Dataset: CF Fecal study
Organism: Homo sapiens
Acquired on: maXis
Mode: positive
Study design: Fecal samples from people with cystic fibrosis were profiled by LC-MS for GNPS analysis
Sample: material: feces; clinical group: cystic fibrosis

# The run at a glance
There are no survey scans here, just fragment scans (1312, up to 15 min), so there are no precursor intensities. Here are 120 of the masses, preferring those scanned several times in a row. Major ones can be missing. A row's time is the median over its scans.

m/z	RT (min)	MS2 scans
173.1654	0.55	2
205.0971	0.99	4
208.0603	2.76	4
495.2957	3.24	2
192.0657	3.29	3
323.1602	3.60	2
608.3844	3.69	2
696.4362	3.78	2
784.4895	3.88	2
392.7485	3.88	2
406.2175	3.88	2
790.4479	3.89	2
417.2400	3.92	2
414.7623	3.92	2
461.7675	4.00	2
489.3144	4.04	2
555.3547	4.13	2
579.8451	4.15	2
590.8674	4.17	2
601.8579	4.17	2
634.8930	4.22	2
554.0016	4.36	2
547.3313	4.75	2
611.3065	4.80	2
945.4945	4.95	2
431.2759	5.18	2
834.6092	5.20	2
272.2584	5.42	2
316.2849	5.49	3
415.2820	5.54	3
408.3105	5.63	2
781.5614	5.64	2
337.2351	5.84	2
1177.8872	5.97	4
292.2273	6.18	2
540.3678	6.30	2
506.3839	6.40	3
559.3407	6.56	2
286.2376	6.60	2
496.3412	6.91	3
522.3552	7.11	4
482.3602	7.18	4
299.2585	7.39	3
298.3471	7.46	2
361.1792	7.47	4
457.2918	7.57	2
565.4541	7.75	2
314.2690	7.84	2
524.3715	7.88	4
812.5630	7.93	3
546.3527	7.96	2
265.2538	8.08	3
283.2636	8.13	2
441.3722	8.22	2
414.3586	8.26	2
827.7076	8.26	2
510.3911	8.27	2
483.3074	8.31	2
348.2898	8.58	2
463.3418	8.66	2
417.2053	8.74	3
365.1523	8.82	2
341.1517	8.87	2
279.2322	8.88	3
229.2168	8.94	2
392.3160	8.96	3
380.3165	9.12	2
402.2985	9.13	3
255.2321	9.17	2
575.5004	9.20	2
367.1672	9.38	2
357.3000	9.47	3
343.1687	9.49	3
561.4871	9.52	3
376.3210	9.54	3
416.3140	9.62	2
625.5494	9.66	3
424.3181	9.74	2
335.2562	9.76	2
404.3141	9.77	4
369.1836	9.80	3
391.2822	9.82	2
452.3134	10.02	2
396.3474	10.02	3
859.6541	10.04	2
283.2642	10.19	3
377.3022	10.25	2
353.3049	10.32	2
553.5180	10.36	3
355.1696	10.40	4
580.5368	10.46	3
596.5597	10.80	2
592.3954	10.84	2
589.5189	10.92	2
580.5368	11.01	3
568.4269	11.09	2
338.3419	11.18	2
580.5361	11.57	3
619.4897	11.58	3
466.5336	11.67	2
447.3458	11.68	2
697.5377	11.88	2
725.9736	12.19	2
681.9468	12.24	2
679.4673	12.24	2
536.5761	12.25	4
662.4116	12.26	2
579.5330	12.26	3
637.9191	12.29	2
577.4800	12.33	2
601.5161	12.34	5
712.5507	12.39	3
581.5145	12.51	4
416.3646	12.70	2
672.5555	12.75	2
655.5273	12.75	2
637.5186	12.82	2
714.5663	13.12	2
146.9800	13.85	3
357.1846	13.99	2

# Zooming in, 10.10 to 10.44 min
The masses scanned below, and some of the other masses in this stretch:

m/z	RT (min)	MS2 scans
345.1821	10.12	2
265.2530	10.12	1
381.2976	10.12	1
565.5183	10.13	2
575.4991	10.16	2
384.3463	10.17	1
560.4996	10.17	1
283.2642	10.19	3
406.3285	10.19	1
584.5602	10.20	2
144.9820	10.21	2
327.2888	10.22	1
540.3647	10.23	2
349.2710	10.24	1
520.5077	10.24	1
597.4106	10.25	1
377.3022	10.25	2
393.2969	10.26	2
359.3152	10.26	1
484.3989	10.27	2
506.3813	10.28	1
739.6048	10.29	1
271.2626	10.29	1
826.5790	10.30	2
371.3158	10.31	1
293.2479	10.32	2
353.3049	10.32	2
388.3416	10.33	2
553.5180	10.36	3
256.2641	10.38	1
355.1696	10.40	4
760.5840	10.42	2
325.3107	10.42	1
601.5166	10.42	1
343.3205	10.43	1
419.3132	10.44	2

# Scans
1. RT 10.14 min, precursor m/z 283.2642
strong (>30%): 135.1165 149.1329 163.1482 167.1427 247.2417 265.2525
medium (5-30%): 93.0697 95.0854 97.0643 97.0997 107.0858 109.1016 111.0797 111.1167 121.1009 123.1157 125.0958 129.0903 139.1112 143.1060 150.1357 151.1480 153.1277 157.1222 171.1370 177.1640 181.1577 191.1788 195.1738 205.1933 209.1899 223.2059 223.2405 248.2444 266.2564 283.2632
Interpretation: Composition C18H35O2+; not identified further. Estimated probability 1.00.
Fragment ions: 93.0697 = C7H9+; 95.0854 = C7H11+ (loss of C11H24O2); 97.0643 = C6H9O+ (loss of C12H26O); 107.0858 = C8H11+; 109.1016 = C8H13+ (loss of C10H22O2); 111.0797 = C7H11O+ (loss of C11H24O); 111.1167 = C8H15+ (loss of C10H20O2); 121.1009 = C9H13+; 125.0958 = C8H13O+ (loss of C10H22O); 129.0903 = C7H13O2+ (loss of C11H22); 135.1165 = C10H15+; 139.1112 = C9H15O+ (loss of C9H20O); 143.1060 = C8H15O2+ (loss of C10H20); 149.1329 = C11H17+; 151.1480 = C11H19+ (loss of C7H16O2); 153.1277 = C10H17O+ (loss of C8H18O); 157.1222 = C9H17O2+ (loss of C9H18); 167.1427 = C11H19O+ (loss of C7H16O); 171.1370 = C10H19O2+ (loss of C8H16); 181.1577 = C12H21O+ (loss of C6H14O); 195.1738 = C13H23O+ (loss of C5H12O); 209.1899 = C14H25O+ (loss of C4H10O); 223.2059 = C15H27O+ (loss of C3H8O); 247.2417 = C18H31+ (loss of 2 H2O); 265.2525 = C18H33O+ (loss of H2O); 283.2632 = precursor

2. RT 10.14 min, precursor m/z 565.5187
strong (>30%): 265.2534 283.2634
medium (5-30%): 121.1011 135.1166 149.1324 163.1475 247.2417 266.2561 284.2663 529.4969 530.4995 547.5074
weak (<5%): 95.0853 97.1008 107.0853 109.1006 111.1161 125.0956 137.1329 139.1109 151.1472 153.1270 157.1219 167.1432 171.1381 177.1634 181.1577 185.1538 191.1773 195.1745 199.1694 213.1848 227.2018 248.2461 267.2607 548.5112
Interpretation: Composition C36H69O4+; not identified further. Estimated probability 1.00.
Fragment ions: 109.1006 = C8H13+; 121.1011 = C9H13+; 135.1166 = C10H15+; 139.1109 = C9H15O+; 149.1324 = C11H17+; 153.1270 = C10H17O+; 163.1475 = C12H19+; 171.1381 = C10H19O2+; 199.1694 = C12H23O2+; 213.1848 = C13H25O2+; 247.2417 = C18H31+; 265.2534 = C18H33O+; 283.2634 = C18H35O2+; 529.4969 = C36H65O2+ (loss of 2 H2O); 547.5074 = C36H67O3+ (loss of H2O)

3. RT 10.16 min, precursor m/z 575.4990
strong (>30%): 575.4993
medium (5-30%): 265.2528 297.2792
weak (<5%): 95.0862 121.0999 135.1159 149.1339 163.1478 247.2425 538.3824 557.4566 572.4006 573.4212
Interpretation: Low-mass fragments fit 163.1478 C12H19+, 95.0862 C7H11+. Tentative formulas, best first: C32H67N2O6+, score 0.12. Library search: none.

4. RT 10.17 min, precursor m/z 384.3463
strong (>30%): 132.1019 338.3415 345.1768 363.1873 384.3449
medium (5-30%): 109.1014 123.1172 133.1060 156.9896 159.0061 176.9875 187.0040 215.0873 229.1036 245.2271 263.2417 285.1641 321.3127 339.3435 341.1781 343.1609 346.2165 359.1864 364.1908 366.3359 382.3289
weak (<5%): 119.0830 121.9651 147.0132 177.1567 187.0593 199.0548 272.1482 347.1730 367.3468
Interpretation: C23H46NO3+; most likely C23H45NO3 as [M+H]+. No structure assigned. Estimated probability 0.79.
Fragment ions: 109.1014 = C8H13+; 123.1172 = C9H15+; 132.1019 = C6H14NO2+; 338.3415 = C22H44NO+ (loss of CH2O2); 366.3359 = C23H44NO2+ (loss of H2O); 384.3449 = precursor

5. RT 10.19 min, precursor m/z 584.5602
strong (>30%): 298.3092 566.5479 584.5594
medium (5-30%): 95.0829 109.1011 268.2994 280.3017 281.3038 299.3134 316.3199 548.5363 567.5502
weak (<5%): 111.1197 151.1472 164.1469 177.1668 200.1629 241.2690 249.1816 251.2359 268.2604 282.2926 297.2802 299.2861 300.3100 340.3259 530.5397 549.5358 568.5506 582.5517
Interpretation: C36H74NO4+; most likely C36H73NO4 as [M+H]+. No structure assigned. Estimated probability 0.97. Likely class: Sphingolipids.
Fragment ions: 109.1011 = C8H13+; 151.1472 = C11H19+; 251.2359 = C17H31O+; 268.2994 = C18H38N+; 280.3017 = C19H38N+; 297.2802 = C19H37O2+; 298.3092 = C19H40NO+; 316.3199 = C19H42NO2+; 566.5479 = C36H72NO3+ (loss of H2O); 584.5594 = precursor

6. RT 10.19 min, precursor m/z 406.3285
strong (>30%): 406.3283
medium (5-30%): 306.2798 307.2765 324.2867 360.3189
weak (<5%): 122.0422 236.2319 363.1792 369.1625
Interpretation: Comes out with scan 4, and together they fit one molecule, C23H45NO3, as [M+H]+ there and [M+Na]+ here. So this ion is probably C23H45NNaO3+.

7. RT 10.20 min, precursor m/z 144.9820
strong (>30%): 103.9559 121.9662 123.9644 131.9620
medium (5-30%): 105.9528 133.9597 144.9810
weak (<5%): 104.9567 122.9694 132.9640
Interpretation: Reads as inorganic or metal-containing ion. Estimated probability 0.80.

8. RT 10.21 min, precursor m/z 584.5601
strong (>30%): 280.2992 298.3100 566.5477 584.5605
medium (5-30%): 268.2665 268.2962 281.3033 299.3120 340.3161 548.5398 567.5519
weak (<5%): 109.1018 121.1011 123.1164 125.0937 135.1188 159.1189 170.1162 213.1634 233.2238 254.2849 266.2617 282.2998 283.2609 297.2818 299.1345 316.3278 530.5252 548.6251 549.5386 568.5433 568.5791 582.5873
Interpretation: C36H74NO4+; most likely C36H73NO4 as [M+H]+. No structure assigned. Estimated probability 0.96.
Fragment ions: 109.1018 = C8H13+; 121.1011 = C9H13+; 123.1164 = C9H15+; 213.1634 = C16H21+; 254.2849 = C17H36N+; 280.2992 = C19H38N+; 298.3100 = C19H40NO+; 548.5398 = C36H70NO2+ (loss of 2 H2O); 566.5477 = C36H72NO3+ (loss of H2O); 584.5605 = precursor

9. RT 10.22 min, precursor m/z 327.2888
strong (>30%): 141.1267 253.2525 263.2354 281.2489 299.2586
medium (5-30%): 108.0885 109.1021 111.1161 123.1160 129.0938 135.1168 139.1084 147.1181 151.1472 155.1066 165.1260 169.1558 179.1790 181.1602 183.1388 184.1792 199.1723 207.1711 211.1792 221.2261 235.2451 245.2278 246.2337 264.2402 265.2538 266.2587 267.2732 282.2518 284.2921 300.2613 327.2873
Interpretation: C20H39O3+; most likely C20H38O3 as [M+H]+. No structure assigned. Estimated probability 0.92.
Fragment ions: 109.1021 = C8H13+; 111.1161 = C8H15+; 123.1160 = C9H15+; 135.1168 = C10H15+; 141.1267 = C9H17O+ (loss of C11H22O2); 151.1472 = C11H19+ (loss of C9H20O3); 155.1066 = C9H15O2+ (loss of C11H24O); 179.1790 = C13H23+ (loss of C7H16O3); 183.1388 = C11H19O2+ (loss of C9H20O); 221.2261 = C16H29+ (loss of C4H10O3); 245.2278 = C18H29+; 253.2525 = C17H33O+ (loss of C3H6O2); 263.2354 = C18H31O+; 265.2538 = C18H33O+ (loss of C2H6O2); 281.2489 = C18H33O2+ (loss of C2H6O); 299.2586 = C18H35O3+ (loss of C2H4); 327.2873 = precursor
Ranked candidates for C20H38O3 [M+H]+: ethyl 10-oxooctadecanoate, CCCCCCCCC(=O)CCCCCCCCC(=O)OCC, p=24%; other, p=76%

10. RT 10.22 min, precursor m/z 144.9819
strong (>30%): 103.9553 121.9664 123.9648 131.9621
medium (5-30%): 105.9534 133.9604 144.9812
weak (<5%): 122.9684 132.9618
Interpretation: Reads as inorganic or metal-containing ion. Estimated probability 0.80.

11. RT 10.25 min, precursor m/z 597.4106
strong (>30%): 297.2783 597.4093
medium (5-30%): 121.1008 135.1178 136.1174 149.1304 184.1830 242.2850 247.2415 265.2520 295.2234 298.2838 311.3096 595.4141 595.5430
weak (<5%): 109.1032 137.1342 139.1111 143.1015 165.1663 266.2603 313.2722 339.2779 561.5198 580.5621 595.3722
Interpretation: Low-mass fragments fit 135.1178 C10H15+, 121.1008 C9H13+. Formula: undetermined. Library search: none.

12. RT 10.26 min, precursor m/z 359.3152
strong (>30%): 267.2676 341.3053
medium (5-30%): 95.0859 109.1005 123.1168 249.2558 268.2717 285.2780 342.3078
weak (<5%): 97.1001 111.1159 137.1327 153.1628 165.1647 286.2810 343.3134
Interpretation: Composition C21H43O4+; not identified further. Estimated probability 1.00.
Fragment ions: 95.0859 = C7H11+; 109.1005 = C8H13+; 123.1168 = C9H15+; 137.1327 = C10H17+; 267.2676 = C18H35O+ (loss of C3H8O3); 285.2780 = C18H37O2+ (loss of C3H6O2); 341.3053 = C21H41O3+ (loss of H2O)

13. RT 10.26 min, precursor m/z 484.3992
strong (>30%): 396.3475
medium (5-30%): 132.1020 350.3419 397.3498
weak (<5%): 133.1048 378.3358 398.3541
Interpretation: Composition C28H54NO5+; not identified further. Estimated probability 0.92.
Fragment ions: 132.1020 = C6H14NO2+; 350.3419 = C23H44NO+ (loss of C5H10O4); 378.3358 = C24H44NO2+ (loss of C4H10O3); 396.3475 = C24H46NO3+ (loss of C4H8O2)

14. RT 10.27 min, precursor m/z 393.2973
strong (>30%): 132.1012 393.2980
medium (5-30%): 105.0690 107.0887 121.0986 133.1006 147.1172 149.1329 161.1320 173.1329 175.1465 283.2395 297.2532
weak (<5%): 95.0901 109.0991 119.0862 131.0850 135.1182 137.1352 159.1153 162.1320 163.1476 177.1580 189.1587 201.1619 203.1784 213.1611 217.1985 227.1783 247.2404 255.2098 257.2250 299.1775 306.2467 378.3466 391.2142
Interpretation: Best ion formula, uncertain: C22H42NaO4+. This ion alone may not settle the call. Estimated probability 0.87.
Fragment ions: 105.0690 = C8H9+; 119.0862 = C9H11+; 131.0850 = C10H11+; 133.1006 = C10H13+; 147.1172 = C11H15+; 149.1329 = C11H17+; 161.1320 = C12H17+; 163.1476 = C12H19+; 173.1329 = C13H17+; 255.2098 = C19H27+; 393.2980 = precursor

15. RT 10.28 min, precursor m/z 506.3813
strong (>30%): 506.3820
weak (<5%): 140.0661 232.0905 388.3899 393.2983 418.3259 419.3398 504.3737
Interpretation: Composition C28H53NNaO5+; not identified further. This ion alone may not settle the call.

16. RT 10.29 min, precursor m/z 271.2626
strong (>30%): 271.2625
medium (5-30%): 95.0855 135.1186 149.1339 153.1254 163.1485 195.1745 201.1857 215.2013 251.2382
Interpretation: C17H35O2+; most likely C17H34O2 as [M+H]+. No structure assigned.

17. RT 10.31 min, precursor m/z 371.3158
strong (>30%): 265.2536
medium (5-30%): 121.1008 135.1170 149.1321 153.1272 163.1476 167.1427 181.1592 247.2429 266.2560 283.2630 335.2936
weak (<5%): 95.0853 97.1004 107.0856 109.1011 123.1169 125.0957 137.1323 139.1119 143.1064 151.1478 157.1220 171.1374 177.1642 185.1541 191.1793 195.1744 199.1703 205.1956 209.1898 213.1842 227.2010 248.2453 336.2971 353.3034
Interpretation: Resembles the [M+H]+ spectrum of FA 18:1 (m/z 283.2632); the precursor differs by +C4H8O2. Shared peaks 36, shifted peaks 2. Likely C22H42O4, observed as [M+H]+. The link is tentative.
Fragment ions: 95.0853 = C7H11+; 97.1004 = C7H13+; 107.0856 = C8H11+; 109.1011 = C8H13+; 121.1008 = C9H13+; 123.1169 = C9H15+; 125.0957 = C8H13O+; 135.1170 = C10H15+; 137.1323 = C10H17+; 139.1119 = C9H15O+; 143.1064 = C8H15O2+; 149.1321 = C11H17+; 151.1478 = C11H19+; 153.1272 = C10H17O+; 157.1220 = C9H17O2+; 163.1476 = C12H19+; 167.1427 = C11H19O+; 171.1374 = C10H19O2+; 177.1642 = C13H21+; 181.1592 = C12H21O+ (loss of C10H22O3); 185.1541 = C11H21O2+ (loss of C11H22O2); 191.1793 = C14H23+; 195.1744 = C13H23O+ (loss of C9H20O3); 199.1703 = C12H23O2+ (loss of C10H20O2); 209.1898 = C14H25O+ (loss of C8H18O3); 213.1842 = C13H25O2+ (loss of C9H18O2); 265.2536 = C18H33O+ (loss of C4H10O3); 335.2936 = C22H39O2+ (loss of 2 H2O); 353.3034 = C22H41O3+ (loss of H2O)

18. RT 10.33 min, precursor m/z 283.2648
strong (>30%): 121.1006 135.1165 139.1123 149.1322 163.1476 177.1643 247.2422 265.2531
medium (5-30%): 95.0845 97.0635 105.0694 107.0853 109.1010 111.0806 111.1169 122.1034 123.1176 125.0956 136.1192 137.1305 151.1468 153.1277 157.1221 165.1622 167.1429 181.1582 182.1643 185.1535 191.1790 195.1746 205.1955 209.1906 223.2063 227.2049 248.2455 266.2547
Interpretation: Composition C18H35O2+; not identified further. Estimated probability 1.00.
Fragment ions: 95.0845 = C7H11+ (loss of C11H24O2); 105.0694 = C8H9+; 107.0853 = C8H11+; 109.1010 = C8H13+ (loss of C10H22O2); 111.0806 = C7H11O+ (loss of C11H24O); 111.1169 = C8H15+ (loss of C10H20O2); 121.1006 = C9H13+; 123.1176 = C9H15+ (loss of C9H20O2); 125.0956 = C8H13O+ (loss of C10H22O); 135.1165 = C10H15+; 139.1123 = C9H15O+ (loss of C9H20O); 149.1322 = C11H17+; 153.1277 = C10H17O+ (loss of C8H18O); 157.1221 = C9H17O2+ (loss of C9H18); 167.1429 = C11H19O+ (loss of C7H16O); 181.1582 = C12H21O+ (loss of C6H14O); 185.1535 = C11H21O2+ (loss of C7H14); 195.1746 = C13H23O+ (loss of C5H12O); 205.1955 = C15H25+; 209.1906 = C14H25O+ (loss of C4H10O); 223.2063 = C15H27O+ (loss of C3H8O); 247.2422 = C18H31+ (loss of 2 H2O); 265.2531 = C18H33O+ (loss of H2O)

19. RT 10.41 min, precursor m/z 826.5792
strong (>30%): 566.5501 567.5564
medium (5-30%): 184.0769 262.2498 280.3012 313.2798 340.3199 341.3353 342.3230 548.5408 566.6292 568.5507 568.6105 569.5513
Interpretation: Likely the lipid PI-Cer 36:0;O3 (C42H84NO12P, [M+H]+). Estimated probability 0.79.
Fragment ions: 280.3012 = C19H38N+; 340.3199 = C21H42NO2+; 548.5408 = C36H70NO2+; 566.5501 = C36H72NO3+; 569.5513 = C36H73O4+

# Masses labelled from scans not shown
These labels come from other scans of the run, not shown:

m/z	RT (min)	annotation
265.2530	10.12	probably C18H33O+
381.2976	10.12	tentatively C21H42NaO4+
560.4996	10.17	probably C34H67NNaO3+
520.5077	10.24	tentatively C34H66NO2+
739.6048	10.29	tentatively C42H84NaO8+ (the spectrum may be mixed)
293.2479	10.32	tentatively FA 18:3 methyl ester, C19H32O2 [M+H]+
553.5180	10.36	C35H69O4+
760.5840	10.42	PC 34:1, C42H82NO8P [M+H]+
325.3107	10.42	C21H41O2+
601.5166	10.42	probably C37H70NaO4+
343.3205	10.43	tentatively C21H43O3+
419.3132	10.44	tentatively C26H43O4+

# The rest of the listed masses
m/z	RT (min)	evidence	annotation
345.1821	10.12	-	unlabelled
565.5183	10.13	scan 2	C36H69O4+
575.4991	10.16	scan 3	unlabelled
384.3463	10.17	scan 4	probably C23H45NO3 [M+H]+
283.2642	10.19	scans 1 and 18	C18H35O2+
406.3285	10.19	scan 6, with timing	probably [M+Na]+ of the molecule that gives 384.3463 (C23H45NO3)
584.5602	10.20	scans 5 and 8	probably C36H73NO4 [M+H]+
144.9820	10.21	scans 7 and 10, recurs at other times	probably an inorganic or metal-containing ion (perhaps background, or a peak's tail)
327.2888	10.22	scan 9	probably C20H38O3 [M+H]+
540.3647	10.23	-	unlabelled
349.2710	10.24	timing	probably [M+Na]+ of the molecule that gives 327.2888 (C20H38O3)
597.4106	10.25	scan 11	unlabelled
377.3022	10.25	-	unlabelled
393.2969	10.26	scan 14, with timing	probably [M+Na]+ of the molecule that gives 371.3158 (C22H42O4)
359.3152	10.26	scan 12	C21H43O4+
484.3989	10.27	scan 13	C28H54NO5+
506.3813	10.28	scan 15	probably C28H53NNaO5+
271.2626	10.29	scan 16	probably C17H34O2 [M+H]+
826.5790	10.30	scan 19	likely PI-Cer 36:0;O3, C42H84NO12P [M+H]+
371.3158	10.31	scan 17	probably C22H42O4 [M+H]+
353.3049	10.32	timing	probably [M+H-H2O]+ of the molecule that gives 371.3158 (C22H42O4)
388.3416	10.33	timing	probably [M+NH4]+ of the molecule that gives 371.3158 (C22H42O4)
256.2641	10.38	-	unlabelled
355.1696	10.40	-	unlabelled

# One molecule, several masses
- At 10.17 min, 2 masses probably come from one molecule, C23H45NO3: 384.3463 [M+H]+ and 406.3285 [M+Na]+.
- At 10.22 min, 2 masses probably come from one molecule, C20H38O3: 327.2888 [M+H]+ and 349.2710 [M+Na]+.
- At 10.31 min, 4 masses probably come from one molecule, C22H42O4: 371.3158 [M+H]+, 393.2969 [M+Na]+, 388.3416 [M+NH4]+ and 353.3049 [M+H-H2O]+.